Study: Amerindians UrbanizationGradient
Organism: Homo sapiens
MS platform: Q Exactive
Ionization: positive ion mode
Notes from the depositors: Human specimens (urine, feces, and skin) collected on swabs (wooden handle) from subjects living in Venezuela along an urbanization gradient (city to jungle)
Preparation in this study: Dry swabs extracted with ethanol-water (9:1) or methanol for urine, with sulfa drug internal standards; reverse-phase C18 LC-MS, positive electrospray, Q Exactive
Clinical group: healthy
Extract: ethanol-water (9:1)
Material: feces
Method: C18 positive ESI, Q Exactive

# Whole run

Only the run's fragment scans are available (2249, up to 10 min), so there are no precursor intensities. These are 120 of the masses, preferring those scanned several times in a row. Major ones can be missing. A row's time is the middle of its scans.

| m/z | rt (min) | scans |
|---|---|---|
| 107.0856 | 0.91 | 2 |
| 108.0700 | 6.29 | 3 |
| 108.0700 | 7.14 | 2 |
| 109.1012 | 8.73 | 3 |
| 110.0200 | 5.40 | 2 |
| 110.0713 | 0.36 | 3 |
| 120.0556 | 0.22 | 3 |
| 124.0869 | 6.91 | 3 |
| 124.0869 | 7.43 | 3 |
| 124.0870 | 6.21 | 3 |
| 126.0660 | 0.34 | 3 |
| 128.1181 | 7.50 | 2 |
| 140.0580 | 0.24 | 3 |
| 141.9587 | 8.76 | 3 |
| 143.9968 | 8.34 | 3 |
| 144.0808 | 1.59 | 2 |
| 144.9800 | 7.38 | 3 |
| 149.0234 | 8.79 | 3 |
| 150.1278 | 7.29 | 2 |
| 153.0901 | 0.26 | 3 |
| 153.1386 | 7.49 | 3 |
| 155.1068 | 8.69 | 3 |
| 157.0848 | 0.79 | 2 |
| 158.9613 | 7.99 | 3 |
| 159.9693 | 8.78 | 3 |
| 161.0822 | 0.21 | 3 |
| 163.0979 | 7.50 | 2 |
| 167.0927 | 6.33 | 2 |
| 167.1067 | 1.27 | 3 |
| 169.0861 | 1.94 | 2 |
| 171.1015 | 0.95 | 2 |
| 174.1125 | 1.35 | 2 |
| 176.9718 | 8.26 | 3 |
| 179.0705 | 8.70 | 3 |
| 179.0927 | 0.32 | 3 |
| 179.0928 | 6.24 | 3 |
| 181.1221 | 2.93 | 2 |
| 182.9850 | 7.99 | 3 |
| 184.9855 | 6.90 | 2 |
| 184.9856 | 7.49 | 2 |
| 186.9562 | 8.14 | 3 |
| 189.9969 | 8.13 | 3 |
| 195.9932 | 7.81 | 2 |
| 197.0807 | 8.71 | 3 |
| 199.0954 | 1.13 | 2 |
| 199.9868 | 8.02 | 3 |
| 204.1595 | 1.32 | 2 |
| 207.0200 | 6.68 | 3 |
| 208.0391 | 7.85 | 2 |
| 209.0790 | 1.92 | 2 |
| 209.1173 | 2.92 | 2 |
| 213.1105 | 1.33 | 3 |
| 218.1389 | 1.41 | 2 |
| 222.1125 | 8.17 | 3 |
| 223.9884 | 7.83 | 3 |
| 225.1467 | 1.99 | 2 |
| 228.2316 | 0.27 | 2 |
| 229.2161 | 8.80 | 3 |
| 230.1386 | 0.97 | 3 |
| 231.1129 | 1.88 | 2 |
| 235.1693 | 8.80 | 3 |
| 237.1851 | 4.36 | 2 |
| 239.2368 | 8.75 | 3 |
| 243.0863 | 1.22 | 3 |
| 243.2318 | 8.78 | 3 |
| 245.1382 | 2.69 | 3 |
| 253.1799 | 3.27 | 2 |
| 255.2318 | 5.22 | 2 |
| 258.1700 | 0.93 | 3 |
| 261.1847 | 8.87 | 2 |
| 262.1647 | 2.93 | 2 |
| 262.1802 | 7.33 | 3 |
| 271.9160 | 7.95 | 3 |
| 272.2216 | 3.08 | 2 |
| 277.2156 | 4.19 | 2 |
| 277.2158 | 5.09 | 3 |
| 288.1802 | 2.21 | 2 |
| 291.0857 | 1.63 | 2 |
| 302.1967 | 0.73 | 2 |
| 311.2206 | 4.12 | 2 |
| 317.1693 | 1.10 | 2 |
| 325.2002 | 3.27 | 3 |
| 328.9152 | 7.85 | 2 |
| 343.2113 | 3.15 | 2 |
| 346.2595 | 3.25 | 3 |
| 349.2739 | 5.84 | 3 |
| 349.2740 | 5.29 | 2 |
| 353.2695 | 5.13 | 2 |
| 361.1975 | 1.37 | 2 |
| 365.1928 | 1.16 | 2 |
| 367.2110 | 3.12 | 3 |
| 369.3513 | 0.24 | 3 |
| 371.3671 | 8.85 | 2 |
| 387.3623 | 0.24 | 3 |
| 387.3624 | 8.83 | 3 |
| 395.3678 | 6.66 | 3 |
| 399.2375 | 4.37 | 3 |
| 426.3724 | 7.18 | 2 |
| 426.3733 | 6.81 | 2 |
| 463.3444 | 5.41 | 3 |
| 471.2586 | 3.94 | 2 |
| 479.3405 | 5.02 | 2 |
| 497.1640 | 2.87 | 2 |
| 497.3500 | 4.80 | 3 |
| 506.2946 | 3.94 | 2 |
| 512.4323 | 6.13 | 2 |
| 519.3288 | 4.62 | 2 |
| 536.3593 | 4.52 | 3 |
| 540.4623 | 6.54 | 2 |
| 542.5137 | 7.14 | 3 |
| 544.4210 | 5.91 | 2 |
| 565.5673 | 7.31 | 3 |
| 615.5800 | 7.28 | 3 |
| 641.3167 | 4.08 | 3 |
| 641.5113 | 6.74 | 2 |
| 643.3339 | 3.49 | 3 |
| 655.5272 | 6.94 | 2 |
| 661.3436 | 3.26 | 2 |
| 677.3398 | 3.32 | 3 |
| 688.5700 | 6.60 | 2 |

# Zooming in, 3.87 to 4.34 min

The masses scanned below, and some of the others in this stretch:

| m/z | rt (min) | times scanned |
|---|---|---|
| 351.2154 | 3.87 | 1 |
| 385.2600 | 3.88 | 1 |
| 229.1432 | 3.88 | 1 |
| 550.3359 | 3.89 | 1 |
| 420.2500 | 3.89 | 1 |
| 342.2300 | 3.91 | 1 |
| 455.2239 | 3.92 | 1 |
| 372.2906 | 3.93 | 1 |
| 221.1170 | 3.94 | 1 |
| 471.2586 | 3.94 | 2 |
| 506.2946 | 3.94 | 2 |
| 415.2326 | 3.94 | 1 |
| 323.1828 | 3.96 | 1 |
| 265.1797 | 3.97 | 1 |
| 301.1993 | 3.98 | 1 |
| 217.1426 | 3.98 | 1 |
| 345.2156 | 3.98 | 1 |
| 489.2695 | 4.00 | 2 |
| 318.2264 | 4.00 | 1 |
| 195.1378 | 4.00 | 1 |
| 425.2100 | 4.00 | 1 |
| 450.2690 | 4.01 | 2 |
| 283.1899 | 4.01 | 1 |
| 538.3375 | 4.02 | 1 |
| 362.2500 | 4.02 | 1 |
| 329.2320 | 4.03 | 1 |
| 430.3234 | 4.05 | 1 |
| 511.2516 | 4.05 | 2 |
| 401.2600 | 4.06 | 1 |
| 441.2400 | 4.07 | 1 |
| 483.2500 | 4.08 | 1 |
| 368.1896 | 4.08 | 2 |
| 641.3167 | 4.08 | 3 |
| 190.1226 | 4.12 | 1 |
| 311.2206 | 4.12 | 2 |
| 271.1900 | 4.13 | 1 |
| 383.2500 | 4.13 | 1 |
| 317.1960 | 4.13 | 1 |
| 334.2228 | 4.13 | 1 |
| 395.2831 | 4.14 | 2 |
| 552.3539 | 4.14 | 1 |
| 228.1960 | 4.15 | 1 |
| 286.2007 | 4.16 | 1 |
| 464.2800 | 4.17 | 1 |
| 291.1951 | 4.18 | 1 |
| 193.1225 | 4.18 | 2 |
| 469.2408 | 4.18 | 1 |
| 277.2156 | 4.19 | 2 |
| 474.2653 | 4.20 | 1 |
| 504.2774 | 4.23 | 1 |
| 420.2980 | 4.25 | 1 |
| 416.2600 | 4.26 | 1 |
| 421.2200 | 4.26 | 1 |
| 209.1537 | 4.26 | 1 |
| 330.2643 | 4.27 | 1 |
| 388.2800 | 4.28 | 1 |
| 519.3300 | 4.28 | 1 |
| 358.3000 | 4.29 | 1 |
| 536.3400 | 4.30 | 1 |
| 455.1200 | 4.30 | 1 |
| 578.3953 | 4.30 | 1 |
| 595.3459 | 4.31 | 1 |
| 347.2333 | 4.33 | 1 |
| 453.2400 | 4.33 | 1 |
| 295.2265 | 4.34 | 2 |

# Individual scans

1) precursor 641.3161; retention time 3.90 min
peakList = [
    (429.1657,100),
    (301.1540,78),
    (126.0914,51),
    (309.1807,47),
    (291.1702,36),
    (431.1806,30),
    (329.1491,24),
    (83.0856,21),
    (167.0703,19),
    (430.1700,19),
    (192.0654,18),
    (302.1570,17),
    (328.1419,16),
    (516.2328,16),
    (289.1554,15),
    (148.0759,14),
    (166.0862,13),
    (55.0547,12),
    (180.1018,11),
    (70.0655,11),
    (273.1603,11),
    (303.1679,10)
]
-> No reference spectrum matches. No formula scored well. Small ions: 83.0856 C6H11+, 70.0655 C4H8N+, 55.0547 C4H7+.

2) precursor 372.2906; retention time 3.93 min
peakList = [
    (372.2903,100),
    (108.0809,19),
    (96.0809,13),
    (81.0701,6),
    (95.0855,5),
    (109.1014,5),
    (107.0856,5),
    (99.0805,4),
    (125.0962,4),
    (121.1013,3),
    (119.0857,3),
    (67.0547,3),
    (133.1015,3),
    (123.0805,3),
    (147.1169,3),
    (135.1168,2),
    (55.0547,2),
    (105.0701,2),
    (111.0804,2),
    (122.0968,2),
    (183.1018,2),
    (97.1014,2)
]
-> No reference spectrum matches. Candidate ion formulas, none certain: C24H38NO2+ 0.84. Assuming C24H38NO2+: fragments: 147.1169 C11H15+, 135.1168 C10H15+, 125.0962 C8H13O+, 123.0805 C8H11O+, 122.0968 C8H12N+, 119.0857 C9H11+, 111.0804 C7H11O+, 109.1014 C8H13+, 108.0809 C7H10N+, 107.0856 C8H11+, 105.0701 C8H9+, 99.0805 C6H11O+, 97.1014 C7H13+, 96.0809 C6H10N+, 95.0855 C7H11+, 81.0701 C6H9+, 67.0547 C5H7+, 55.0547 C4H7+.

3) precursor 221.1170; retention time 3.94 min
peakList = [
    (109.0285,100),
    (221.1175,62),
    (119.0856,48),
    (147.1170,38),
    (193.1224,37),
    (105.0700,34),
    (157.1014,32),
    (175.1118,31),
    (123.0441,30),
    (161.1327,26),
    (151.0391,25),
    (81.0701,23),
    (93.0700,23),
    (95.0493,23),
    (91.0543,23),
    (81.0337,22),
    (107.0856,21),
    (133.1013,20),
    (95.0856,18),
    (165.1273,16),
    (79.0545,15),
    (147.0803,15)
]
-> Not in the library, but it fragments like a known compound (C=C(C(=O)O)C1CCC2(C)CCCC(=C)C2C1O) offset by -30.0470 = -C2H6. 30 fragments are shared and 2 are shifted. So [M+H]+ of C13H16O3. The link is tentative.
Peak formulas, by exact mass: 79.0545 C6H7+; 81.0337 C5H5O+; 81.0701 C6H9+; 91.0543 C7H7+; 93.0700 C7H9+; 95.0493 C6H7O+; 95.0856 C7H11+; 105.0700 C8H9+; 107.0856 C8H11+; 109.0285 C6H5O2+; 119.0856 C9H11+; 123.0441 C7H7O2+ loss of C6H10O; 147.1170 C11H15+ loss of C2H2O3; 157.1014 C12H13+ loss of CH2O2 + H2O; 221.1175 C13H17O3+ precursor

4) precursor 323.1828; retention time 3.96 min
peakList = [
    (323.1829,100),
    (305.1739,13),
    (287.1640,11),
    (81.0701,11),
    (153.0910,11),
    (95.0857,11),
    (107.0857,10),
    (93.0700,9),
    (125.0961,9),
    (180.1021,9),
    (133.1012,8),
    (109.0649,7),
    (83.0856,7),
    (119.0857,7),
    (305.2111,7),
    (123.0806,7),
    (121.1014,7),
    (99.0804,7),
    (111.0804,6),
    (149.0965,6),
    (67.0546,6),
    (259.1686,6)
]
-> Likely formula C16H28O5 ([M+Na]+, ion C16H28NaO5+). This ion alone may not settle the call.
Peak formulas, by exact mass: 67.0546 C5H7+; 81.0701 C6H9+; 83.0856 C6H11+; 93.0700 C7H9+; 95.0857 C7H11+; 99.0804 C6H11O+; 107.0857 C8H11+; 109.0649 C7H9O+; 111.0804 C7H11O+; 119.0857 C9H11+; 123.0806 C8H11O+; 125.0961 C8H13O+; 149.0965 C10H13O+; 153.0910 C9H13O2+; 305.1739 C16H26NaO4+ loss of H2O; 323.1829 C16H28NaO5+ precursor

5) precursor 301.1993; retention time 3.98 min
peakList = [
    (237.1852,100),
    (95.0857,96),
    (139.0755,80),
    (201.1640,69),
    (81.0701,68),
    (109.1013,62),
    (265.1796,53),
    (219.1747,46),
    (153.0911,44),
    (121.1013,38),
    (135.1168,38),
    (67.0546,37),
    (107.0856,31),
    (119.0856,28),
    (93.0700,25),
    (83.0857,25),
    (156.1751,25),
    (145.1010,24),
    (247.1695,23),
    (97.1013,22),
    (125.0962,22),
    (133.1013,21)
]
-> Likely formula C16H28O5 ([M+H]+, ion C16H29O5+).
Peak formulas, by exact mass: 67.0546 C5H7+; 81.0701 C6H9+; 83.0857 C6H11+; 93.0700 C7H9+; 95.0857 C7H11+; 97.1013 C7H13+; 107.0856 C8H11+; 109.1013 C8H13+; 119.0856 C9H11+; 125.0962 C8H13O+; 135.1168 C10H15+; 139.0755 C8H11O2+; 145.1010 C11H13+; 153.0911 C9H13O2+; 201.1640 C15H21+; 219.1747 C15H23O+; 237.1852 C15H25O2+ loss of CH2O2 + H2O; 247.1695 C16H23O2+ loss of 3 H2O; 265.1796 C16H25O3+ loss of 2 H2O
Ranked candidates for C16H28O5 [M+H]+: O=C(O)CCCCCCCC(=O)CCCCCCC(=O)O (in silico): 0.11; something else: 0.89

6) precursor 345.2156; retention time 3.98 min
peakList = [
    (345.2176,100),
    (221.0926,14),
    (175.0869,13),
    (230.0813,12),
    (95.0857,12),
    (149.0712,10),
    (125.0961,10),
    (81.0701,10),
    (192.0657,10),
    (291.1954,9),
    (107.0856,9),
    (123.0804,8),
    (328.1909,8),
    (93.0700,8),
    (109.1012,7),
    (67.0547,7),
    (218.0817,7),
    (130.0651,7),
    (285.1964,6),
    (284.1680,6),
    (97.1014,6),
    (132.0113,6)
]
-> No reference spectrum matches. Candidate ion formulas, none certain: C20H29N2O3+ 0.70. Top candidate: [M+H]+ of C20H28N2O3. Assuming C20H29N2O3+: assigned product ions: 328.1909 C20H26NO3+, 291.1954 C18H27O3+, 285.1964 C18H25N2O+, 230.0813 C13H12NO3+, 221.0926 C11H13N2O3+, 218.0817 C12H12NO3+, 192.0657 C10H10NO3+, 175.0869 C10H11N2O+, 149.0712 C8H9N2O+, 130.0651 C9H8N+, 125.0961 C8H13O+, 123.0804 C8H11O+, 109.1012 C8H13+, 107.0856 C8H11+, 97.1014 C7H13+, 95.0857 C7H11+, 93.0700 C7H9+, 81.0701 C6H9+, 67.0547 C5H7+.

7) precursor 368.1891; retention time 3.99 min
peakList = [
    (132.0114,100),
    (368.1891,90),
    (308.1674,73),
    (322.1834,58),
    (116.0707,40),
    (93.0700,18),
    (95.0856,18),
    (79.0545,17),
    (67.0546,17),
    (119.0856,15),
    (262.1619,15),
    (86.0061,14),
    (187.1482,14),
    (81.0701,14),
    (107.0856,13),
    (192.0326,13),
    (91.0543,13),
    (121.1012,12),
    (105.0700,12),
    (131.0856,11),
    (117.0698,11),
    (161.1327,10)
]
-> Composition C19H30NO4S+; not identified further.
Peak formulas, by exact mass: 67.0546 C5H7+; 79.0545 C6H7+; 81.0701 C6H9+; 86.0061 C3H4NS+; 91.0543 C7H7+; 93.0700 C7H9+; 95.0856 C7H11+; 105.0700 C8H9+; 107.0856 C8H11+; 116.0707 C5H10NO2+; 117.0698 C9H9+; 119.0856 C9H11+; 131.0856 C10H11+; 132.0114 C4H6NO2S+; 161.1327 C12H17+; 187.1482 C14H19+; 192.0326 C6H10NO4S+; 262.1619 C16H24NS+; 308.1674 C17H26NO2S+ loss of C2H4O2; 322.1834 C18H28NO2S+ loss of CH2O2; 368.1891 C19H30NO4S+ precursor

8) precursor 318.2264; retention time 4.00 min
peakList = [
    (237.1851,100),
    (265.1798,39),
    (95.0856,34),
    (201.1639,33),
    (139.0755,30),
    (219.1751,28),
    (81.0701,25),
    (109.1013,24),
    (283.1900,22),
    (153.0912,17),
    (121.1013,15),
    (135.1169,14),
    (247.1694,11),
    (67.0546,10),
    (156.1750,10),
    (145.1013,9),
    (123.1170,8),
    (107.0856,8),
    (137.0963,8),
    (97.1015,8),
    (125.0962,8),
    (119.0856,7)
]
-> Comes out with scan 4, and the two masses fit one molecule, C16H28O5, as [M+Na]+ there and [M+NH4]+ here. So this ion is probably C16H32NO5+.
Peak formulas, by exact mass: 67.0546 C5H7+; 81.0701 C6H9+; 95.0856 C7H11+; 97.1015 C7H13+; 107.0856 C8H11+; 109.1013 C8H13+; 119.0856 C9H11+; 123.1170 C9H15+; 125.0962 C8H13O+; 135.1169 C10H15+; 137.0963 C9H13O+; 139.0755 C8H11O2+; 145.1013 C11H13+; 153.0912 C9H13O2+; 156.1750 C10H22N+; 201.1639 C15H21+; 219.1751 C15H23O+; 237.1851 C15H25O2+; 247.1694 C16H23O2+; 265.1798 C16H25O3+ loss of 2 H2O + NH3; 283.1900 C16H27O4+ loss of H2O + NH3

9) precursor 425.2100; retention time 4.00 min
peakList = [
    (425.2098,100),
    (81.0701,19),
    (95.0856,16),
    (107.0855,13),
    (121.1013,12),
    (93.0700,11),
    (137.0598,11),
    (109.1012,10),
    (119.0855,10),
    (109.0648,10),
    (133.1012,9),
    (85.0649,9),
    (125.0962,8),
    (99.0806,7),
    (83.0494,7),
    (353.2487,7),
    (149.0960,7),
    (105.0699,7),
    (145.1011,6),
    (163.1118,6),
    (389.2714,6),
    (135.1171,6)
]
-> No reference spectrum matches. Candidate ion formulas, none certain: C24H30ClN4O+ 0.11; C21H33N2O5S+ 0.09. Small ions: 145.1011 C11H13+, 135.1171 C10H15+, 119.0855 C9H11+, 109.1012 C8H13+, 107.0855 C8H11+, 105.0699 C8H9+, 99.0806 C6H11O+, 95.0856 C7H11+, 93.0700 C7H9+, 85.0649 C5H9O+, 83.0494 C5H7O+, 81.0701 C6H9+.

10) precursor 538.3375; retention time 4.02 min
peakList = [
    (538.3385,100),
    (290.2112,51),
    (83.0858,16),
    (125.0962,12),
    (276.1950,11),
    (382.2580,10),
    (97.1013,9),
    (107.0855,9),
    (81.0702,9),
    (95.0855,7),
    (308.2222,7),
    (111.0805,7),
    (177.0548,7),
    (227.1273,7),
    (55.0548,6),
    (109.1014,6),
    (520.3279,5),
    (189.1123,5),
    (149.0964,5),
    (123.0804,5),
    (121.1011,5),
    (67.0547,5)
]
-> Formula only (level 4): ion C29H48NO8+; adduct uncertain.
Peak formulas, by exact mass: 55.0548 C4H7+; 67.0547 C5H7+; 81.0702 C6H9+; 83.0858 C6H11+; 95.0855 C7H11+; 97.1013 C7H13+; 107.0855 C8H11+; 109.1014 C8H13+; 111.0805 C7H11O+; 123.0804 C8H11O+; 125.0962 C8H13O+; 149.0964 C10H13O+; 177.0548 C10H9O3+; 189.1123 C9H17O4+; 227.1273 C12H19O4+; 276.1950 C17H26NO2+; 290.2112 C18H28NO2+; 308.2222 C18H30NO3+; 382.2580 C21H36NO5+; 520.3279 C29H46NO7+ loss of H2O; 538.3385 C29H48NO8+ precursor

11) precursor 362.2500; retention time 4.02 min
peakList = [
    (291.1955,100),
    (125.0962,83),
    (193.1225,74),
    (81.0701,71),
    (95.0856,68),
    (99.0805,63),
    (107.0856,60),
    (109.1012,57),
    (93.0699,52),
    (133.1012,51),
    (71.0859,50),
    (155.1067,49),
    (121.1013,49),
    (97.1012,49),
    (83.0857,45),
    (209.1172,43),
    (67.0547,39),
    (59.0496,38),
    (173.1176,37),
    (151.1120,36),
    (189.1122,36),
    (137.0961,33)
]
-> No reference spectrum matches. No formula scored well. Small ions: 151.1120 C10H15O+, 109.1012 C8H13+, 107.0856 C8H11+, 97.1012 C7H13+, 95.0856 C7H11+, 93.0699 C7H9+, 83.0857 C6H11+, 81.0701 C6H9+, 71.0859 C5H11+, 67.0547 C5H7+, 59.0496 C3H7O+.

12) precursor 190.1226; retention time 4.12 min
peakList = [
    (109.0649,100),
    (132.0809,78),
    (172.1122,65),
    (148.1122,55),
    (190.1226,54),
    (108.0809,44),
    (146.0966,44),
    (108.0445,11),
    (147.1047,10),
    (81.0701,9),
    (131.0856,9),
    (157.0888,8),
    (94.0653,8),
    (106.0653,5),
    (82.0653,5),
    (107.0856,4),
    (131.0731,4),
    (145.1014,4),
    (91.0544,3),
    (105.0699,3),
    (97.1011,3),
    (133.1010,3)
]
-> Likely formula C12H15NO ([M+H]+, ion C12H16NO+).
Peak formulas, by exact mass: 81.0701 C6H9+; 82.0653 C5H8N+; 94.0653 C6H8N+ loss of C6H8O; 106.0653 C7H8N+ loss of C5H8O; 107.0856 C8H11+ loss of C4H5NO; 108.0445 C6H6NO+ loss of C6H10; 108.0809 C7H10N+ loss of C5H6O; 109.0649 C7H9O+ loss of C5H7N; 131.0856 C10H11+ loss of C2H5NO; 132.0809 C9H10N+ loss of C3H6O; 146.0966 C10H12N+ loss of C2H4O; 147.1047 C10H13N+•; 148.1122 C10H14N+ loss of C2H2O; 172.1122 C12H14N+ loss of H2O; 190.1226 C12H16NO+ precursor

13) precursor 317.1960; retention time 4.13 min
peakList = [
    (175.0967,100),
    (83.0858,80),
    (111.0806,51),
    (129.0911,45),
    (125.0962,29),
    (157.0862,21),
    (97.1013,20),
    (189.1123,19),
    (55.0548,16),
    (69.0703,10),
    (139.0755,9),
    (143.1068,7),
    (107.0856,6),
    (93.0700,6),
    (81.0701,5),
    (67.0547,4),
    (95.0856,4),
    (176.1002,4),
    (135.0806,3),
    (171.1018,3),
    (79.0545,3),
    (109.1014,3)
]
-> Likely formula C16H28O6 ([M+H]+, ion C16H29O6+).
Peak formulas, by exact mass: 55.0548 C4H7+; 67.0547 C5H7+; 69.0703 C5H9+; 81.0701 C6H9+; 83.0858 C6H11+; 93.0700 C7H9+; 97.1013 C7H13+; 107.0856 C8H11+; 111.0806 C7H11O+; 125.0962 C8H13O+; 129.0911 C7H13O2+; 139.0755 C8H11O2+; 143.1068 C8H15O2+; 157.0862 C8H13O3+; 175.0967 C8H15O4+; 189.1123 C9H17O4+
Ranked candidates for C16H28O6 [M+H]+: O=C(O)CCCCCCCOC(=O)CCCCCCC(=O)O (in silico): 0.14; CCC(CCCC(=O)O)COC(=O)CCCCCCC(=O)O (in silico): 0.04; something else: 0.82

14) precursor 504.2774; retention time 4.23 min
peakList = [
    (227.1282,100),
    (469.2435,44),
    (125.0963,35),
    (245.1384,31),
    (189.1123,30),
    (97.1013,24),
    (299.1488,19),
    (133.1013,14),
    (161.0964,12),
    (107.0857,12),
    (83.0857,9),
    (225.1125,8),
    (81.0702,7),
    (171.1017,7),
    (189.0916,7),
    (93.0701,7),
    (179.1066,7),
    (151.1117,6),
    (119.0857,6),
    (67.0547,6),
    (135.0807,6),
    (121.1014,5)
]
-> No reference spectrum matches. Candidate ion formulas, none certain: C28H42NO5S+ 0.41. Small ions: 135.0807 C9H11O+, 125.0963 C8H13O+, 119.0857 C9H11+, 107.0857 C8H11+, 97.1013 C7H13+, 93.0701 C7H9+, 83.0857 C6H11+, 81.0702 C6H9+, 67.0547 C5H7+.

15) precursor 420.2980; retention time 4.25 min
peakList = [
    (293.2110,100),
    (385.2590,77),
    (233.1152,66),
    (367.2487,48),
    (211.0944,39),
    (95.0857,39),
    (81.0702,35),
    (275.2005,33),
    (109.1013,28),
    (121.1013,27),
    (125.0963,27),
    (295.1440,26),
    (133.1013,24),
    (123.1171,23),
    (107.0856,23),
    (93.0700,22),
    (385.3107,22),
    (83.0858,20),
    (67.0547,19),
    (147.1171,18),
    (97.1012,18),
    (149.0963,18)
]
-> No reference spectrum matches. No formula scored well. Small ions: 149.0963 C10H13O+, 147.1171 C11H15+, 125.0963 C8H13O+, 123.1171 C9H15+, 109.1013 C8H13+, 107.0856 C8H11+, 97.1012 C7H13+, 95.0857 C7H11+, 93.0700 C7H9+, 83.0858 C6H11+, 81.0702 C6H9+, 67.0547 C5H7+.

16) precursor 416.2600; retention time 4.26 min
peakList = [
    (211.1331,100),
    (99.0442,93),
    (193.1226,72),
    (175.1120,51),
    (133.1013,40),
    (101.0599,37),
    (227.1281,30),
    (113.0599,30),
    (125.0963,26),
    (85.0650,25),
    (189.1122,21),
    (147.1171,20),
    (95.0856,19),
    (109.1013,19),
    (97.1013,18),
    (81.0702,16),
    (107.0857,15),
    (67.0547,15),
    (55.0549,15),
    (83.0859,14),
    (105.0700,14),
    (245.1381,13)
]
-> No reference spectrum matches. No formula scored well. Small ions: 147.1171 C11H15+, 125.0963 C8H13O+, 113.0599 C6H9O2+, 109.1013 C8H13+, 107.0857 C8H11+, 105.0700 C8H9+, 101.0599 C5H9O2+, 99.0442 C5H7O2+, 97.1013 C7H13+, 95.0856 C7H11+, 85.0650 C5H9O+, 83.0859 C6H11+, 81.0702 C6H9+, 67.0547 C5H7+, 55.0549 C4H7+.

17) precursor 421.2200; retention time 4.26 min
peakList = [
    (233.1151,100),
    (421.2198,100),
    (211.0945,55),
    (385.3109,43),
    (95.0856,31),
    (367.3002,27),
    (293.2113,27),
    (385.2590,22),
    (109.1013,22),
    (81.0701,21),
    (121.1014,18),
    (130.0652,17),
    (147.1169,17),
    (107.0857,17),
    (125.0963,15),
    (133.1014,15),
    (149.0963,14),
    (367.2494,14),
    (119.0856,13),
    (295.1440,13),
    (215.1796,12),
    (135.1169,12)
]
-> Likely formula C21H34O7 ([M+Na]+, ion C21H34NaO7+). A better scan would help confirm this.
Peak formulas, by exact mass: 81.0701 C6H9+; 95.0856 C7H11+; 107.0857 C8H11+; 109.1013 C8H13+; 119.0856 C9H11+; 125.0963 C8H13O+; 135.1169 C10H15+; 147.1169 C11H15+; 149.0963 C10H13O+; 211.0945 C9H16NaO4+; 215.1796 C16H23+; 233.1151 C12H18NaO3+; 293.2113 C18H29O3+; 421.2198 C21H34NaO7+ precursor

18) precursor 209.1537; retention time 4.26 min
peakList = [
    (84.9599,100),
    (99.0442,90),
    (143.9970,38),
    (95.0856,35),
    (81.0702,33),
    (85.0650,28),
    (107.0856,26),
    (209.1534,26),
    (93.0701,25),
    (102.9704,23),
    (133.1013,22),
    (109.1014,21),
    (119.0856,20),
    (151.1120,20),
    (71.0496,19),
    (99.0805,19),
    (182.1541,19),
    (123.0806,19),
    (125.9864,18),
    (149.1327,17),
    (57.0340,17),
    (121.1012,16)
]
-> Likely formula C13H20O2 ([M+H]+, ion C13H21O2+).
Peak formulas, by exact mass: 57.0340 C3H5O+; 71.0496 C4H7O+; 81.0702 C6H9+; 85.0650 C5H9O+; 93.0701 C7H9+; 95.0856 C7H11+; 99.0442 C5H7O2+; 99.0805 C6H11O+; 107.0856 C8H11+; 109.1014 C8H13+; 119.0856 C9H11+ loss of C4H10O2; 123.0806 C8H11O+ loss of C5H10O; 149.1327 C11H17+ loss of C2H4O2; 151.1120 C10H15O+ loss of C3H6O; 209.1534 C13H21O2+ precursor
Ranked candidates for C13H20O2 [M+H]+: CC(=O)C=CC12OC1(C)CCCC2(C)C: 0.10; CC(=O)C=CC1C(C)=CC(O)CC1(C)C: 0.06; something else: 0.84

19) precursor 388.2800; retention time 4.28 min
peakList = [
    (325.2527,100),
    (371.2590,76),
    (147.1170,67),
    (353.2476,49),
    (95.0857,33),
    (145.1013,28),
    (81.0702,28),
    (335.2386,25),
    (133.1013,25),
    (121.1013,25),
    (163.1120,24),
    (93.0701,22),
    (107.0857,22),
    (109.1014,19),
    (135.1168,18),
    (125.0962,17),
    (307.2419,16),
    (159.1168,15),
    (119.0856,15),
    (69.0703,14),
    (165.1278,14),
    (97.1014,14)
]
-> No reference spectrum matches. No formula scored well. Small ions: 165.1278 C11H17O+, 163.1120 C11H15O+, 159.1168 C12H15+, 147.1170 C11H15+, 145.1013 C11H13+, 135.1168 C10H15+, 125.0962 C8H13O+, 119.0856 C9H11+, 109.1014 C8H13+, 107.0857 C8H11+, 97.1014 C7H13+, 95.0857 C7H11+, 93.0701 C7H9+, 81.0702 C6H9+, 69.0703 C5H9+.

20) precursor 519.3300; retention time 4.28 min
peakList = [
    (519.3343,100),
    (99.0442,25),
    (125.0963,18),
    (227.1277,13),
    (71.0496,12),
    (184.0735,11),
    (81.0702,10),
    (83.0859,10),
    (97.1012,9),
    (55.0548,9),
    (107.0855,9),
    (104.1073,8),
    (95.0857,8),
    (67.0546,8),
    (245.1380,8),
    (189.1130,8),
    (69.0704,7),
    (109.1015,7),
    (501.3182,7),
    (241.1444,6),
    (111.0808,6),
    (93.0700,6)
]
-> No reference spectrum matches. Candidate ion formulas, none certain: C25H47N2O9+ 0.11. Neutral losses: H2O to 501.3182. Small ions: 125.0963 C8H13O+, 111.0808 C7H11O+, 109.1015 C8H13+, 107.0855 C8H11+, 104.1073 C5H14NO+, 99.0442 C5H7O2+, 97.1012 C7H13+, 95.0857 C7H11+, 93.0700 C7H9+, 83.0859 C6H11+, 81.0702 C6H9+, 71.0496 C4H7O+, 69.0704 C5H9+, 67.0546 C5H7+, 55.0548 C4H7+.

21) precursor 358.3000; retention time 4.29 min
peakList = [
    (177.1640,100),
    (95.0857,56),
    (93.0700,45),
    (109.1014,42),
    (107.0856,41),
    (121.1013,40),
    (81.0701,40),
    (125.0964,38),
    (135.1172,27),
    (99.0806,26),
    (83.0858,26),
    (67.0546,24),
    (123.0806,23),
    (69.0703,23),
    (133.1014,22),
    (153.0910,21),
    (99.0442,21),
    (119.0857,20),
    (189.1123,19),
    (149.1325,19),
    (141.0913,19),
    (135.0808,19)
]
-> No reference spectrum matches. No formula scored well. Small ions: 149.1325 C11H17+, 141.0913 C8H13O2+, 135.1172 C10H15+, 135.0808 C9H11O+, 125.0964 C8H13O+, 119.0857 C9H11+, 109.1014 C8H13+, 107.0856 C8H11+, 99.0806 C6H11O+, 99.0442 C5H7O2+, 95.0857 C7H11+, 93.0700 C7H9+, 83.0858 C6H11+, 81.0701 C6H9+, 69.0703 C5H9+, 67.0546 C5H7+.

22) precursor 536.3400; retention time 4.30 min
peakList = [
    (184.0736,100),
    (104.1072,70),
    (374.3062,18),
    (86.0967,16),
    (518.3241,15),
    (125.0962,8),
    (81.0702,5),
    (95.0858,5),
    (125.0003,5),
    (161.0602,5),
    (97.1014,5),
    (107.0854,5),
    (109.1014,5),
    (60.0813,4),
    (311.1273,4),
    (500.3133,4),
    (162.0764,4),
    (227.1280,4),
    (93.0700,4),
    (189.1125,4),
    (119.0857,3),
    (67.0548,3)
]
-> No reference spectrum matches. Candidate ion formulas, none certain: C30H50NO5S+ 0.34. Small ions: 125.0962 C8H13O+, 104.1072 C5H14NO+, 95.0858 C7H11+, 86.0967 C5H12N+, 81.0702 C6H9+.

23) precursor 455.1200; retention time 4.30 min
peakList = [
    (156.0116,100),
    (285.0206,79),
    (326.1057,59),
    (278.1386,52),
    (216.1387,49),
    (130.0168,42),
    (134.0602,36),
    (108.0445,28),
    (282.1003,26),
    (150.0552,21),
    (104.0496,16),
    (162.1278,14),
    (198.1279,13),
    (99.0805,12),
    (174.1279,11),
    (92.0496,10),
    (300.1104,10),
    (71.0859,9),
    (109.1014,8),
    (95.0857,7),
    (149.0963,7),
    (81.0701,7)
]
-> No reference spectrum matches. No formula scored well. Small ions: 174.1279 C12H16N+, 162.1278 C11H16N+, 149.0963 C10H13O+, 109.1014 C8H13+, 104.0496 C7H6N+, 95.0857 C7H11+, 92.0496 C6H6N+, 81.0701 C6H9+, 71.0859 C5H11+.

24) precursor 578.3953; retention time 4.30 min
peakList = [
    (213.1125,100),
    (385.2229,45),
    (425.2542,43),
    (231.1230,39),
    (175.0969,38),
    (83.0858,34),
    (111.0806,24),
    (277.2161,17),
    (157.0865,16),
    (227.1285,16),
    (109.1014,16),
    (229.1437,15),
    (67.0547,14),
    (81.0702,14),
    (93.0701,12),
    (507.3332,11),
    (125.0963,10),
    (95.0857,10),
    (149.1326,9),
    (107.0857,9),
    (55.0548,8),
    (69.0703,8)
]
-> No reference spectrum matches. No formula scored well. Small ions: 157.0865 C8H13O3+, 149.1326 C11H17+, 125.0963 C8H13O+, 111.0806 C7H11O+, 109.1014 C8H13+, 107.0857 C8H11+, 95.0857 C7H11+, 93.0701 C7H9+, 83.0858 C6H11+, 81.0702 C6H9+, 69.0703 C5H9+, 67.0547 C5H7+, 55.0548 C4H7+.

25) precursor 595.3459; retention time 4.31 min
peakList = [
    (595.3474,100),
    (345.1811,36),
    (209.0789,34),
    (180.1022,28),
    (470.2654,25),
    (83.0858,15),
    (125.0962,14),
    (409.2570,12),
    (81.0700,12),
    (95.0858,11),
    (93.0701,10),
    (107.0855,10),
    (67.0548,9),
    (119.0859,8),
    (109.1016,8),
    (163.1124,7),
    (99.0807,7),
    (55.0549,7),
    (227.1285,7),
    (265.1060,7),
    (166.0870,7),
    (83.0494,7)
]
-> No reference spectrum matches. No formula scored well. Small ions: 166.0870 C9H12NO2+, 163.1124 C11H15O+, 119.0859 C9H11+, 109.1016 C8H13+, 107.0855 C8H11+, 99.0807 C6H11O+, 95.0858 C7H11+, 93.0701 C7H9+, 83.0858 C6H11+, 83.0494 C5H7O+, 81.0700 C6H9+, 67.0548 C5H7+, 55.0549 C4H7+.

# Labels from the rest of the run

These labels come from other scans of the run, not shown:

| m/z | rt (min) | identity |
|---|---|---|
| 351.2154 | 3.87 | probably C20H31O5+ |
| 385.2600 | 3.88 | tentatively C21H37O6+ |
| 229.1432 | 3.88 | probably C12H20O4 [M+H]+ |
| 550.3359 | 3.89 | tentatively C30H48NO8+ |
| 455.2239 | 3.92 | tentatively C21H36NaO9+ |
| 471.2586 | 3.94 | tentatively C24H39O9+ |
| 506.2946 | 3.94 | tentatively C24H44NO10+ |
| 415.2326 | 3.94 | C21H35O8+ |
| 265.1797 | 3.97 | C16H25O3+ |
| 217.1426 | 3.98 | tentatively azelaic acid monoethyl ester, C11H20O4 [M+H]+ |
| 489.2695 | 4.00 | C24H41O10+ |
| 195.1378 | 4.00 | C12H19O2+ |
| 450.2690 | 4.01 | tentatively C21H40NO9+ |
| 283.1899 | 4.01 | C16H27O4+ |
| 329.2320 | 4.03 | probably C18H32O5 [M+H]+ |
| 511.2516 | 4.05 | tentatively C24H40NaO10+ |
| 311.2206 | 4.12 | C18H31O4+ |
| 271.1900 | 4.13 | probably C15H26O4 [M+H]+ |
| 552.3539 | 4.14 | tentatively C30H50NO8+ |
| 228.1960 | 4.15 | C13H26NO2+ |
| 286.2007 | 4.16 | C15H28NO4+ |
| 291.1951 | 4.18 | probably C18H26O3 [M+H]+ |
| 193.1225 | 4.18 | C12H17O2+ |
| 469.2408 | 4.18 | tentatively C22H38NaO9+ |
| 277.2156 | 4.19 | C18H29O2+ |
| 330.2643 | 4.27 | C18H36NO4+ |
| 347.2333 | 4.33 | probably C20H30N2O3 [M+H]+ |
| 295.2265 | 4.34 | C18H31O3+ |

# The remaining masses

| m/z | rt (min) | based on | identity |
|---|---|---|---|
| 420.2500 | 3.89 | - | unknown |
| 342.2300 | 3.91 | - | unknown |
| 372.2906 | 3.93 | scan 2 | unknown |
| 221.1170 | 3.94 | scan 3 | probably C13H16O3 [M+H]+ |
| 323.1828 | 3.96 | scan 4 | probably C16H28O5 [M+Na]+ |
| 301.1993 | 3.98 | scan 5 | probably C16H28O5 [M+H]+ |
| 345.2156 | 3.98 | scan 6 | unknown |
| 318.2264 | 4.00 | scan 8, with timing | probably [M+NH4]+ of the molecule that gives 301.1993 (C16H28O5) |
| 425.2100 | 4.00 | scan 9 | unknown |
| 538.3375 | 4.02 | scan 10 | C29H48NO8+ |
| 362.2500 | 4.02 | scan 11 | unknown |
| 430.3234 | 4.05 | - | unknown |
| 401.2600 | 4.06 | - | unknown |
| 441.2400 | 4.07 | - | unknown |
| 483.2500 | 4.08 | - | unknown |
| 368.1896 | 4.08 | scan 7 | C19H30NO4S+ |
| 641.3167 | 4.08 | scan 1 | unknown |
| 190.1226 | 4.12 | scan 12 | probably C12H15NO [M+H]+ |
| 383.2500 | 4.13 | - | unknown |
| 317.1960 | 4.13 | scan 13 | probably C16H28O6 [M+H]+ |
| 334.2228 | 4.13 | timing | probably [M+NH4]+ of the molecule that gives 317.1960 (C16H28O6) |
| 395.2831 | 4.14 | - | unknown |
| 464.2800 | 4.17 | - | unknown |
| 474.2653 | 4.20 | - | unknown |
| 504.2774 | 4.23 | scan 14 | unknown |
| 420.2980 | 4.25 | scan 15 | unknown |
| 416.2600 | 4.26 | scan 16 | unknown |
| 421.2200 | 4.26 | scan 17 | probably C21H34O7 [M+Na]+ |
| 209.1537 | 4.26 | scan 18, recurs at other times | probably C13H20O2 [M+H]+ (perhaps background, or a peak's tail) |
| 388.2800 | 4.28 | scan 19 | unknown |
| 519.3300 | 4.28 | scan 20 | unknown |
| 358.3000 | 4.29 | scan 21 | unknown |
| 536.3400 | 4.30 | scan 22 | unknown |
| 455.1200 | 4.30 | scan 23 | unknown |
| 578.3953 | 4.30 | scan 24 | unknown |
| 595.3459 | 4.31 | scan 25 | unknown |
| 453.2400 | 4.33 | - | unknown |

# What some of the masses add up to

- At 3.98 min, 2 masses probably come from one molecule, C16H28O5: 301.1993 [M+H]+ and 318.2264 [M+NH4]+.
- At 4.13 min, 2 masses probably come from one molecule, C16H28O6: 317.1960 [M+H]+ and 334.2228 [M+NH4]+.